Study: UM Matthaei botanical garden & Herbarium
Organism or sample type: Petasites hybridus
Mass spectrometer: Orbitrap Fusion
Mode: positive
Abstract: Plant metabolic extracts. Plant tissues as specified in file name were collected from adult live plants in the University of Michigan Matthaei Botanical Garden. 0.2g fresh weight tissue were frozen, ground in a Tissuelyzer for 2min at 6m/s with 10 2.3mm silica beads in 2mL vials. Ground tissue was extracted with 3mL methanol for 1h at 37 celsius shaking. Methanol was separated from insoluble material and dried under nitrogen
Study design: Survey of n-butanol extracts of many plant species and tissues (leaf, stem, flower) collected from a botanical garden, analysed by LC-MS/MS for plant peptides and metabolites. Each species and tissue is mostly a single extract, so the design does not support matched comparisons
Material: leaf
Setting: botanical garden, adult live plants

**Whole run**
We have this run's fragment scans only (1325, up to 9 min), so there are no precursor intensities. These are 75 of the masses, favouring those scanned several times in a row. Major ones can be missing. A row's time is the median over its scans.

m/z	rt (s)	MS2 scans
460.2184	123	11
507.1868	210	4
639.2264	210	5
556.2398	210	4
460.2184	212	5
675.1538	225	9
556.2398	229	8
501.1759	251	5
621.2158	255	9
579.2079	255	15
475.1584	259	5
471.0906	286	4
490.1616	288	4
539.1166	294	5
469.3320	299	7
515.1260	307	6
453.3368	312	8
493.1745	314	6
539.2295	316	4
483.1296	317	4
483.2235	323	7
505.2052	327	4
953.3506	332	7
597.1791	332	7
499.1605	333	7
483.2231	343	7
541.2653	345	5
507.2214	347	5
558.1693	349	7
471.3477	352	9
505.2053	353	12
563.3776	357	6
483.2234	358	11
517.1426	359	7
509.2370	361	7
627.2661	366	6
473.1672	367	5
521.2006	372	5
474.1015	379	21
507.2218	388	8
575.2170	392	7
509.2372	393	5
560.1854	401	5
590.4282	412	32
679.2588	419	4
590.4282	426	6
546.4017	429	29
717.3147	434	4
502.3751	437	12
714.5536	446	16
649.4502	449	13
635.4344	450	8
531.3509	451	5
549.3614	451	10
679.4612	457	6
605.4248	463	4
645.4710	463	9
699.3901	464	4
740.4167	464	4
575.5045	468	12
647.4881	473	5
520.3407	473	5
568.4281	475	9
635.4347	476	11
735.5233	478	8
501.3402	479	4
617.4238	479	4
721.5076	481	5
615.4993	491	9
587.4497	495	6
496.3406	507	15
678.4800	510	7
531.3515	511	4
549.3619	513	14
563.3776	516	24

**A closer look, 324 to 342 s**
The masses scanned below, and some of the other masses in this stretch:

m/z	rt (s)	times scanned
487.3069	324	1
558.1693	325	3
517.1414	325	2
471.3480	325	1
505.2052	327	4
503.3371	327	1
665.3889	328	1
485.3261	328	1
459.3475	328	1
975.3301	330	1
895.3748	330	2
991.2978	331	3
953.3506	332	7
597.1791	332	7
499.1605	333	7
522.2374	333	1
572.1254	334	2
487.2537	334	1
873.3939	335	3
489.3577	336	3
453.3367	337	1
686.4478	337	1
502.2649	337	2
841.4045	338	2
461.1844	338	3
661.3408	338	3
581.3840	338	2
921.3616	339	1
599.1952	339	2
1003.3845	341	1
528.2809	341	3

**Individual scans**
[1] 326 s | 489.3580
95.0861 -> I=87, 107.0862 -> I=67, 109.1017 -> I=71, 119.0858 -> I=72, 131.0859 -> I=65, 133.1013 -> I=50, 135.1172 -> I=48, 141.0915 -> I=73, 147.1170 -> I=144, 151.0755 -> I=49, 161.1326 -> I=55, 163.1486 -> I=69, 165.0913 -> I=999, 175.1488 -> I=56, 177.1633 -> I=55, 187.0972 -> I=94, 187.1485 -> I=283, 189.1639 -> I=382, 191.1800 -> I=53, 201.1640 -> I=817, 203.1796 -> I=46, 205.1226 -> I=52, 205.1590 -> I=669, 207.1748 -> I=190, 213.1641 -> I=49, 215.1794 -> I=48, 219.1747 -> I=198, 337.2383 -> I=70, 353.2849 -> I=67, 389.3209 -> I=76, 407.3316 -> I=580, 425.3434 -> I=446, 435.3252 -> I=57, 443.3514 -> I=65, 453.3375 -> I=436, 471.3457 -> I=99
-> Likely euscaphic acid, CC1CCC2(C(=O)O)CCC3(C)C(=CCC4C5(C)CC(O)C(O)C(C)(C)C5CCC43C)C2C1(C)O or a close isomer (C30H48O5, [M+H]+). Estimated probability 0.88. Likely class: Prenol lipids.
Assigned peaks:
95.0861 C7H11+
107.0862 C8H11+
109.1017 C8H13+
119.0858 C9H11+
131.0859 C10H11+
133.1013 C10H13+
135.1172 C10H15+
141.0915 C8H13O2+
147.1170 C11H15+
151.0755 C9H11O2+
161.1326 C12H17+
163.1486 C12H19+
165.0913 C10H13O2+
175.1488 C13H19+
177.1633 C13H21+
187.0972 C9H15O4+
187.1485 C14H19+
189.1639 C14H21+
191.1800 C14H23+
201.1640 C15H21+
203.1796 C15H23+
205.1226 C13H17O2+
205.1590 C14H21O+
207.1748 C14H23O+
213.1641 C16H21+
215.1794 C16H23+
219.1747 C15H23O+
337.2383 C20H33O4+
353.2849 C25H37O+
389.3209 C29H41+
407.3316 C29H43O+
425.3434 C29H45O2+
435.3252 C30H43O2+
443.3514 C29H47O3+
453.3375 C30H45O3+
Possible structures for C30H48O5 [M+H]+ (probability):
euscaphic acid, CC1CCC2(C(=O)O)CCC3(C)C(=CCC4C5(C)CC(O)C(O)C(C)(C)C5CCC43C)C2C1(C)O: 23%
arjunic acid, CC1(C)CCC2(C(=O)O)CCC3(C)C(=CCC4C5(C)CC(O)C(O)C(C)(C)C5CCC43C)C2C1O: 7%
CC(C(=O)O)C1(O)CCC2C3=CCC4C5(C)CC(O)C(O)C(C)(C)C5CCC4(C)C3(C)CCC21C: 4%
CC1(C)CCC2(C(=O)O)CCC3(C)C(=CCC4C5(C)CC(O)C(O)C(C)(C)C5CCC43C)C2(O)C1: 4%
not listed: 62%

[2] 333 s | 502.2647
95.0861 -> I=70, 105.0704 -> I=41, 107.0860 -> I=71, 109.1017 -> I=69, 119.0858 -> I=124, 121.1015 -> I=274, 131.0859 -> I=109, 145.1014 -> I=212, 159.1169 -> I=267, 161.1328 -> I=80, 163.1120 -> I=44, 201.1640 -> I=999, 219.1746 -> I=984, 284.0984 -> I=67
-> Ion C24H40NO10+, likely [M+NH4]+ of C24H36O10; structure open. Estimated probability 0.96. Likely class: Prenol lipids.
Assigned peaks:
95.0861 C7H11+
105.0704 C8H9+
107.0860 C8H11+
109.1017 C8H13+
119.0858 C9H11+
121.1015 C9H13+
131.0859 C10H11+
145.1014 C11H13+
159.1169 C12H15+
161.1328 C12H17+
163.1120 C11H15O+
201.1640 C15H21+
219.1746 C15H23O+
284.0984 C9H18NO9+

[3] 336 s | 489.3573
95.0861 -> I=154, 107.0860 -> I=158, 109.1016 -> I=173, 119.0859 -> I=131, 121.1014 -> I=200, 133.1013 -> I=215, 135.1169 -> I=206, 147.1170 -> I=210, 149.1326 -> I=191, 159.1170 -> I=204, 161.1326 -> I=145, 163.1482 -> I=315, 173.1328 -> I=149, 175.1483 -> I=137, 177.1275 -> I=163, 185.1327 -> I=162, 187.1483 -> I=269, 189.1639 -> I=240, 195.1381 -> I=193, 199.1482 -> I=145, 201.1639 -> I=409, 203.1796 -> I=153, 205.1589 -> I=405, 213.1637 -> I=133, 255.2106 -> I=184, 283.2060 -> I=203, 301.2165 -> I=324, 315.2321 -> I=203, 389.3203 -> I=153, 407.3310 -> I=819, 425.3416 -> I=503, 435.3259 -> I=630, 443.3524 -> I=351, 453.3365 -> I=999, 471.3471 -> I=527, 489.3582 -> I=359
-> Ion formula C30H49O5+; adduct and structure open. Estimated probability 1.00. Likely class: Prenol lipids.
Assigned peaks:
95.0861 C7H11+
107.0860 C8H11+
109.1016 C8H13+
119.0859 C9H11+
121.1014 C9H13+
133.1013 C10H13+
135.1169 C10H15+
147.1170 C11H15+
149.1326 C11H17+
159.1170 C12H15+
161.1326 C12H17+
163.1482 C12H19+
173.1328 C13H17+
175.1483 C13H19+
177.1275 C12H17O+
185.1327 C14H17+
187.1483 C14H19+
189.1639 C14H21+
195.1381 C12H19O2+
199.1482 C15H19+
201.1639 C15H21+
203.1796 C15H23+
205.1589 C14H21O+
213.1637 C16H21+
255.2106 C19H27+
283.2060 C20H27O+
301.2165 C20H29O2+
315.2321 C21H31O2+
389.3203 C29H41+
407.3310 C29H43O+
425.3416 C29H45O2+
435.3259 C30H43O2+
443.3524 C29H47O3+
453.3365 C30H45O3+
471.3471 C30H47O4+
489.3582 C30H49O5+ precursor

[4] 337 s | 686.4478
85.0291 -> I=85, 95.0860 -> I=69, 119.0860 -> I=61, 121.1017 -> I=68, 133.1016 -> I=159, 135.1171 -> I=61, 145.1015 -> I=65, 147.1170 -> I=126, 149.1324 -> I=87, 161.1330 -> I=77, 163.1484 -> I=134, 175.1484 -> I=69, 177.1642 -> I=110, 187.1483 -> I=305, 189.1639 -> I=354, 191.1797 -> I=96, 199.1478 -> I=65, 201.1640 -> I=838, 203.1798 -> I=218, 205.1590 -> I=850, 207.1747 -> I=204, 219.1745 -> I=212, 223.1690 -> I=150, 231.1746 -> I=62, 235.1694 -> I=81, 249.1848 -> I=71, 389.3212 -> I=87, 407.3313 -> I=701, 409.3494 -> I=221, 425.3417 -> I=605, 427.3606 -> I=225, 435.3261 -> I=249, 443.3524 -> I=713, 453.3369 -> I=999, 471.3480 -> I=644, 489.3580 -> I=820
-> Level 3: related to the [M+NH4]+ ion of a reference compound, CC1(C)CCC2(C(=O)OC3OC(CO)C(O)C(O)C3O)CCC3(C)C(=CCC4C5(C)CC(O)C(O)C(C)(C)C5C(O)CC43C)C2C1O, with +H2 (+2.0157 Da). Formula C36H60O11, [M+NH4]+. The scaffold is a hypothesis.
Assigned peaks:
85.0291 C4H5O2+
119.0860 C9H11+
121.1017 C9H13+
133.1016 C10H13+
135.1171 C10H15+
145.1015 C11H13+
147.1170 C11H15+
149.1324 C11H17+
161.1330 C12H17+
163.1484 C12H19+
175.1484 C13H19+
177.1642 C13H21+
187.1483 C14H19+
189.1639 C14H21+
191.1797 C14H23+
199.1478 C15H19+
201.1640 C15H21+
203.1798 C15H23+
205.1590 C14H21O+
207.1747 C14H23O+
219.1745 C15H23O+
223.1690 C14H23O2+
443.3524 C29H47O3+
489.3580 C30H49O5+

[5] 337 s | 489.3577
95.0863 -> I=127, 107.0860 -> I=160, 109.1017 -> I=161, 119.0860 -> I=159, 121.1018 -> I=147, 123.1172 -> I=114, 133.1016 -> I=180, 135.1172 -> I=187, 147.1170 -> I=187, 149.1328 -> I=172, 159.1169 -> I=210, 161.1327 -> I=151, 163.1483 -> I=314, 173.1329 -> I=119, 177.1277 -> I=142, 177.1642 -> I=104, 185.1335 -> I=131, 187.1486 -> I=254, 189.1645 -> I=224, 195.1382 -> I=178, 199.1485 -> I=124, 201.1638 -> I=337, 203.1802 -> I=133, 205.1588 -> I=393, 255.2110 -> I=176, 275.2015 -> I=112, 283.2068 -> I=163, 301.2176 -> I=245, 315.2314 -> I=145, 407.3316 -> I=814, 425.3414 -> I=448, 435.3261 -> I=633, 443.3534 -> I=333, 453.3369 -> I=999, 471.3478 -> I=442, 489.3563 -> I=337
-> Ion formula C30H49O5+; adduct and structure open. Estimated probability 1.00. Likely class: Prenol lipids.
Assigned peaks:
95.0863 C7H11+
107.0860 C8H11+
109.1017 C8H13+
119.0860 C9H11+
121.1018 C9H13+
123.1172 C9H15+
133.1016 C10H13+
135.1172 C10H15+
147.1170 C11H15+
149.1328 C11H17+
159.1169 C12H15+
161.1327 C12H17+
163.1483 C12H19+
173.1329 C13H17+
177.1277 C12H17O+
177.1642 C13H21+
185.1335 C14H17+
187.1486 C14H19+
189.1645 C14H21+
195.1382 C12H19O2+
199.1485 C15H19+
201.1638 C15H21+
203.1802 C15H23+
205.1588 C14H21O+
255.2110 C19H27+
275.2015 C18H27O2+
283.2068 C20H27O+
301.2176 C20H29O2+
315.2314 C21H31O2+
407.3316 C29H43O+
425.3414 C29H45O2+
435.3261 C30H43O2+
443.3534 C29H47O3+
453.3369 C30H45O3+
471.3478 C30H47O4+
489.3563 C30H49O5+ precursor

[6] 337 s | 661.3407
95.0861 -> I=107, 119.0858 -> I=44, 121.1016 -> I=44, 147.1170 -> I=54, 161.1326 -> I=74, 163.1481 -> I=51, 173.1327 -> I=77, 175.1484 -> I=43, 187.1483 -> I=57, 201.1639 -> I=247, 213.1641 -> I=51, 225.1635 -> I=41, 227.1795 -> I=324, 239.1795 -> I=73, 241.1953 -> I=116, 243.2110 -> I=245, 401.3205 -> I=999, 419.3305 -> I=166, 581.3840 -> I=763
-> Losses from the precursor: SO3 to 581.3840. By mass alone: 173.1327 C13H17+, 163.1481 C12H19+, 161.1326 C12H17+, 147.1170 C11H15+, 95.0861 C7H11+.

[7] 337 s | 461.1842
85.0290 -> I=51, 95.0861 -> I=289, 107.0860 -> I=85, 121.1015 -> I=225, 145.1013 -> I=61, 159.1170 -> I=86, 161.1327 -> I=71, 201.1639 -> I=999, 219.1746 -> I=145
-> By mass alone: 161.1327 C12H17+, 159.1170 C12H15+, 145.1013 C11H13+, 121.1015 C9H13+, 107.0860 C8H11+, 95.0861 C7H11+, 85.0290 C4H5O2+. Tentative formulas, best first: C21H33O9S+ 0.19.

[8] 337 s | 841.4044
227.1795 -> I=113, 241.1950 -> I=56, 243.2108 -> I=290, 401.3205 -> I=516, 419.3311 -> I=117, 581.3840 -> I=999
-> Best ion formula, uncertain: C46H57N4O11+. A better scan would help confirm this. Estimated probability 0.55.
Assigned peaks:
227.1795 C17H23+
241.1950 C18H25+
243.2108 C18H27+
401.3205 C30H41+
419.3311 C30H43O+
Possible structures for C46H56N4O11 [M+H]+ (probability):
CCC(=O)C(O)C1CN(C=O)CCc2c([nH]c3ccccc23)C(C(=O)OC)(c2cc3c(cc2OC)N(C)C2C(O)(C(=O)OC)C(OC(C)=O)C4(CC)C=CCN5CCC32C54)C1: 15%
not listed: 85%

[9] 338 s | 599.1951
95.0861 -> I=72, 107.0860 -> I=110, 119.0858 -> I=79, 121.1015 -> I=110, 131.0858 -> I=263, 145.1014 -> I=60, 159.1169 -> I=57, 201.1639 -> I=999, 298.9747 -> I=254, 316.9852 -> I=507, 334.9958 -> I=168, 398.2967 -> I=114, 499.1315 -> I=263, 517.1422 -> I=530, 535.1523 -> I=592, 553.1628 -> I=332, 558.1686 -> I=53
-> By mass alone: 159.1169 C12H15+, 145.1014 C11H13+, 131.0858 C10H11+, 121.1015 C9H13+, 119.0858 C9H11+, 107.0860 C8H11+, 95.0861 C7H11+.

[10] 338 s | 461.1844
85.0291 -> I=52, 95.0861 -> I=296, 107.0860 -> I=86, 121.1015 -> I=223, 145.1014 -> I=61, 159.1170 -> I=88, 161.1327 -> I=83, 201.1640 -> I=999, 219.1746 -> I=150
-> By mass alone: 161.1327 C12H17+, 159.1170 C12H15+, 145.1014 C11H13+, 121.1015 C9H13+, 107.0860 C8H11+, 95.0861 C7H11+, 85.0291 C4H5O2+. Tentative formulas, best first: C21H33O9S+ 0.20.

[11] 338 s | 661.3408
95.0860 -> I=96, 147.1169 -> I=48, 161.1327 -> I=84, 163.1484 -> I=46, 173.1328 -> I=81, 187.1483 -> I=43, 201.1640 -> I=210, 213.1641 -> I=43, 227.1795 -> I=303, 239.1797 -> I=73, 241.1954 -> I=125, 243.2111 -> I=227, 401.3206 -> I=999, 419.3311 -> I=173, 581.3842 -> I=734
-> Losses from the precursor: SO3 to 581.3842. By mass alone: 173.1328 C13H17+, 161.1327 C12H17+, 95.0860 C7H11+.

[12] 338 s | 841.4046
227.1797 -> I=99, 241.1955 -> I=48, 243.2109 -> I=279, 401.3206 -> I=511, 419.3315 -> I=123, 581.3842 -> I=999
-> Best ion formula, uncertain: C46H57N4O11+. A better scan would help confirm this.

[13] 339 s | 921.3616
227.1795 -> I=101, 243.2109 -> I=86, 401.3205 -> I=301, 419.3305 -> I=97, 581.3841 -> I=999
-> Best ion formula, uncertain: C39H62NaO23+. Another ion of the same compound would help confirm this. Estimated probability 0.57.
Assigned peaks:
227.1795 C17H23+
243.2109 C18H27+
401.3205 C30H41+

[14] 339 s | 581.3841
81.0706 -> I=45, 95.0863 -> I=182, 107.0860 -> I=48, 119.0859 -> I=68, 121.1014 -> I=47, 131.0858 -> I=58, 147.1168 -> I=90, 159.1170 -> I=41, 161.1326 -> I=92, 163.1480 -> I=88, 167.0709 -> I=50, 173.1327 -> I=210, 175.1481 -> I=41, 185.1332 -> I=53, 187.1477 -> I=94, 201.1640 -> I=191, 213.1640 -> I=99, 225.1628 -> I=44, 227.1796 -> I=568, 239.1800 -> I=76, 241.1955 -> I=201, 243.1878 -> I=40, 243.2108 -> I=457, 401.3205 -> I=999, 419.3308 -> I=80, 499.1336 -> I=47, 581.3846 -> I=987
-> Best ion formula, uncertain: C36H53O6+. Estimated probability 0.67.
Assigned peaks:
81.0706 C6H9+
95.0863 C7H11+
107.0860 C8H11+
119.0859 C9H11+
121.1014 C9H13+
131.0858 C10H11+
147.1168 C11H15+
159.1170 C12H15+
161.1326 C12H17+
163.1480 C12H19+
167.0709 C9H11O3+
173.1327 C13H17+
175.1481 C13H19+
185.1332 C14H17+
187.1477 C14H19+
201.1640 C15H21+
213.1640 C16H21+
227.1796 C17H23+
239.1800 C18H23+
241.1955 C18H25+
243.2108 C18H27+
401.3205 C30H41+
419.3308 C30H43O+
581.3846 C36H53O6+ precursor

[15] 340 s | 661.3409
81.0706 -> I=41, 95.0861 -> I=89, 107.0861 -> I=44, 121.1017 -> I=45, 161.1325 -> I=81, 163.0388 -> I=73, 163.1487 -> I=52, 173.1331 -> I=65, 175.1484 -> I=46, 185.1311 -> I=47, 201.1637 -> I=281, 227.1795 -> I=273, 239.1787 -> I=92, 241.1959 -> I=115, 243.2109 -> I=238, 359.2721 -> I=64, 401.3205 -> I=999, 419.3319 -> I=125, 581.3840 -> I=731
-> Losses from the precursor: SO3 to 581.3840. By mass alone: 173.1331 C13H17+, 163.1487 C12H19+, 161.1325 C12H17+, 95.0861 C7H11+.

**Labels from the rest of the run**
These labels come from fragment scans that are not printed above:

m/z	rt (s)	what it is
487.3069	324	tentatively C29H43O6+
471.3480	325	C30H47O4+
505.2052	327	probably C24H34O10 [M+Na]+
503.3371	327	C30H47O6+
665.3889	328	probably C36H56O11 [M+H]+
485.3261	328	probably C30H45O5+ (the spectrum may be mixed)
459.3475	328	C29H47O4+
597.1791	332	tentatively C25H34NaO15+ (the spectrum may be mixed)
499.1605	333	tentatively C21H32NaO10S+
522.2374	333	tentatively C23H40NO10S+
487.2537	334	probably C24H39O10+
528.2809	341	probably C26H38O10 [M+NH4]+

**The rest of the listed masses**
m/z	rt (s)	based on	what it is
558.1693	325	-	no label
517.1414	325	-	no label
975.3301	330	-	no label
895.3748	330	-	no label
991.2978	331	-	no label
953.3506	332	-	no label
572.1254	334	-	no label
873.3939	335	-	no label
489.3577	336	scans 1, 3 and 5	likely euscaphic acid or an isomer, C30H48O5 [M+H]+
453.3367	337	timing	probably [M+H-2H2O]+ of the molecule that gives 489.3577 (likely euscaphic acid or an isomer)
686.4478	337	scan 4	probably C36H60O11 [M+NH4]+
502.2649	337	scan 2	probably C24H36O10 [M+NH4]+
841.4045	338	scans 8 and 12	tentatively C46H57N4O11+
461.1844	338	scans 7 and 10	no label
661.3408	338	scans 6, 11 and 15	no label
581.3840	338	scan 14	tentatively C36H53O6+
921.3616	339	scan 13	tentatively C39H62NaO23+
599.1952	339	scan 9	no label
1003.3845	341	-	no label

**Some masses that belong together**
- At 336 s, 2 masses probably come from one molecule, likely euscaphic acid or an isomer (C30H48O5): 489.3577 [M+H]+ and 453.3367 [M+H-2H2O]+.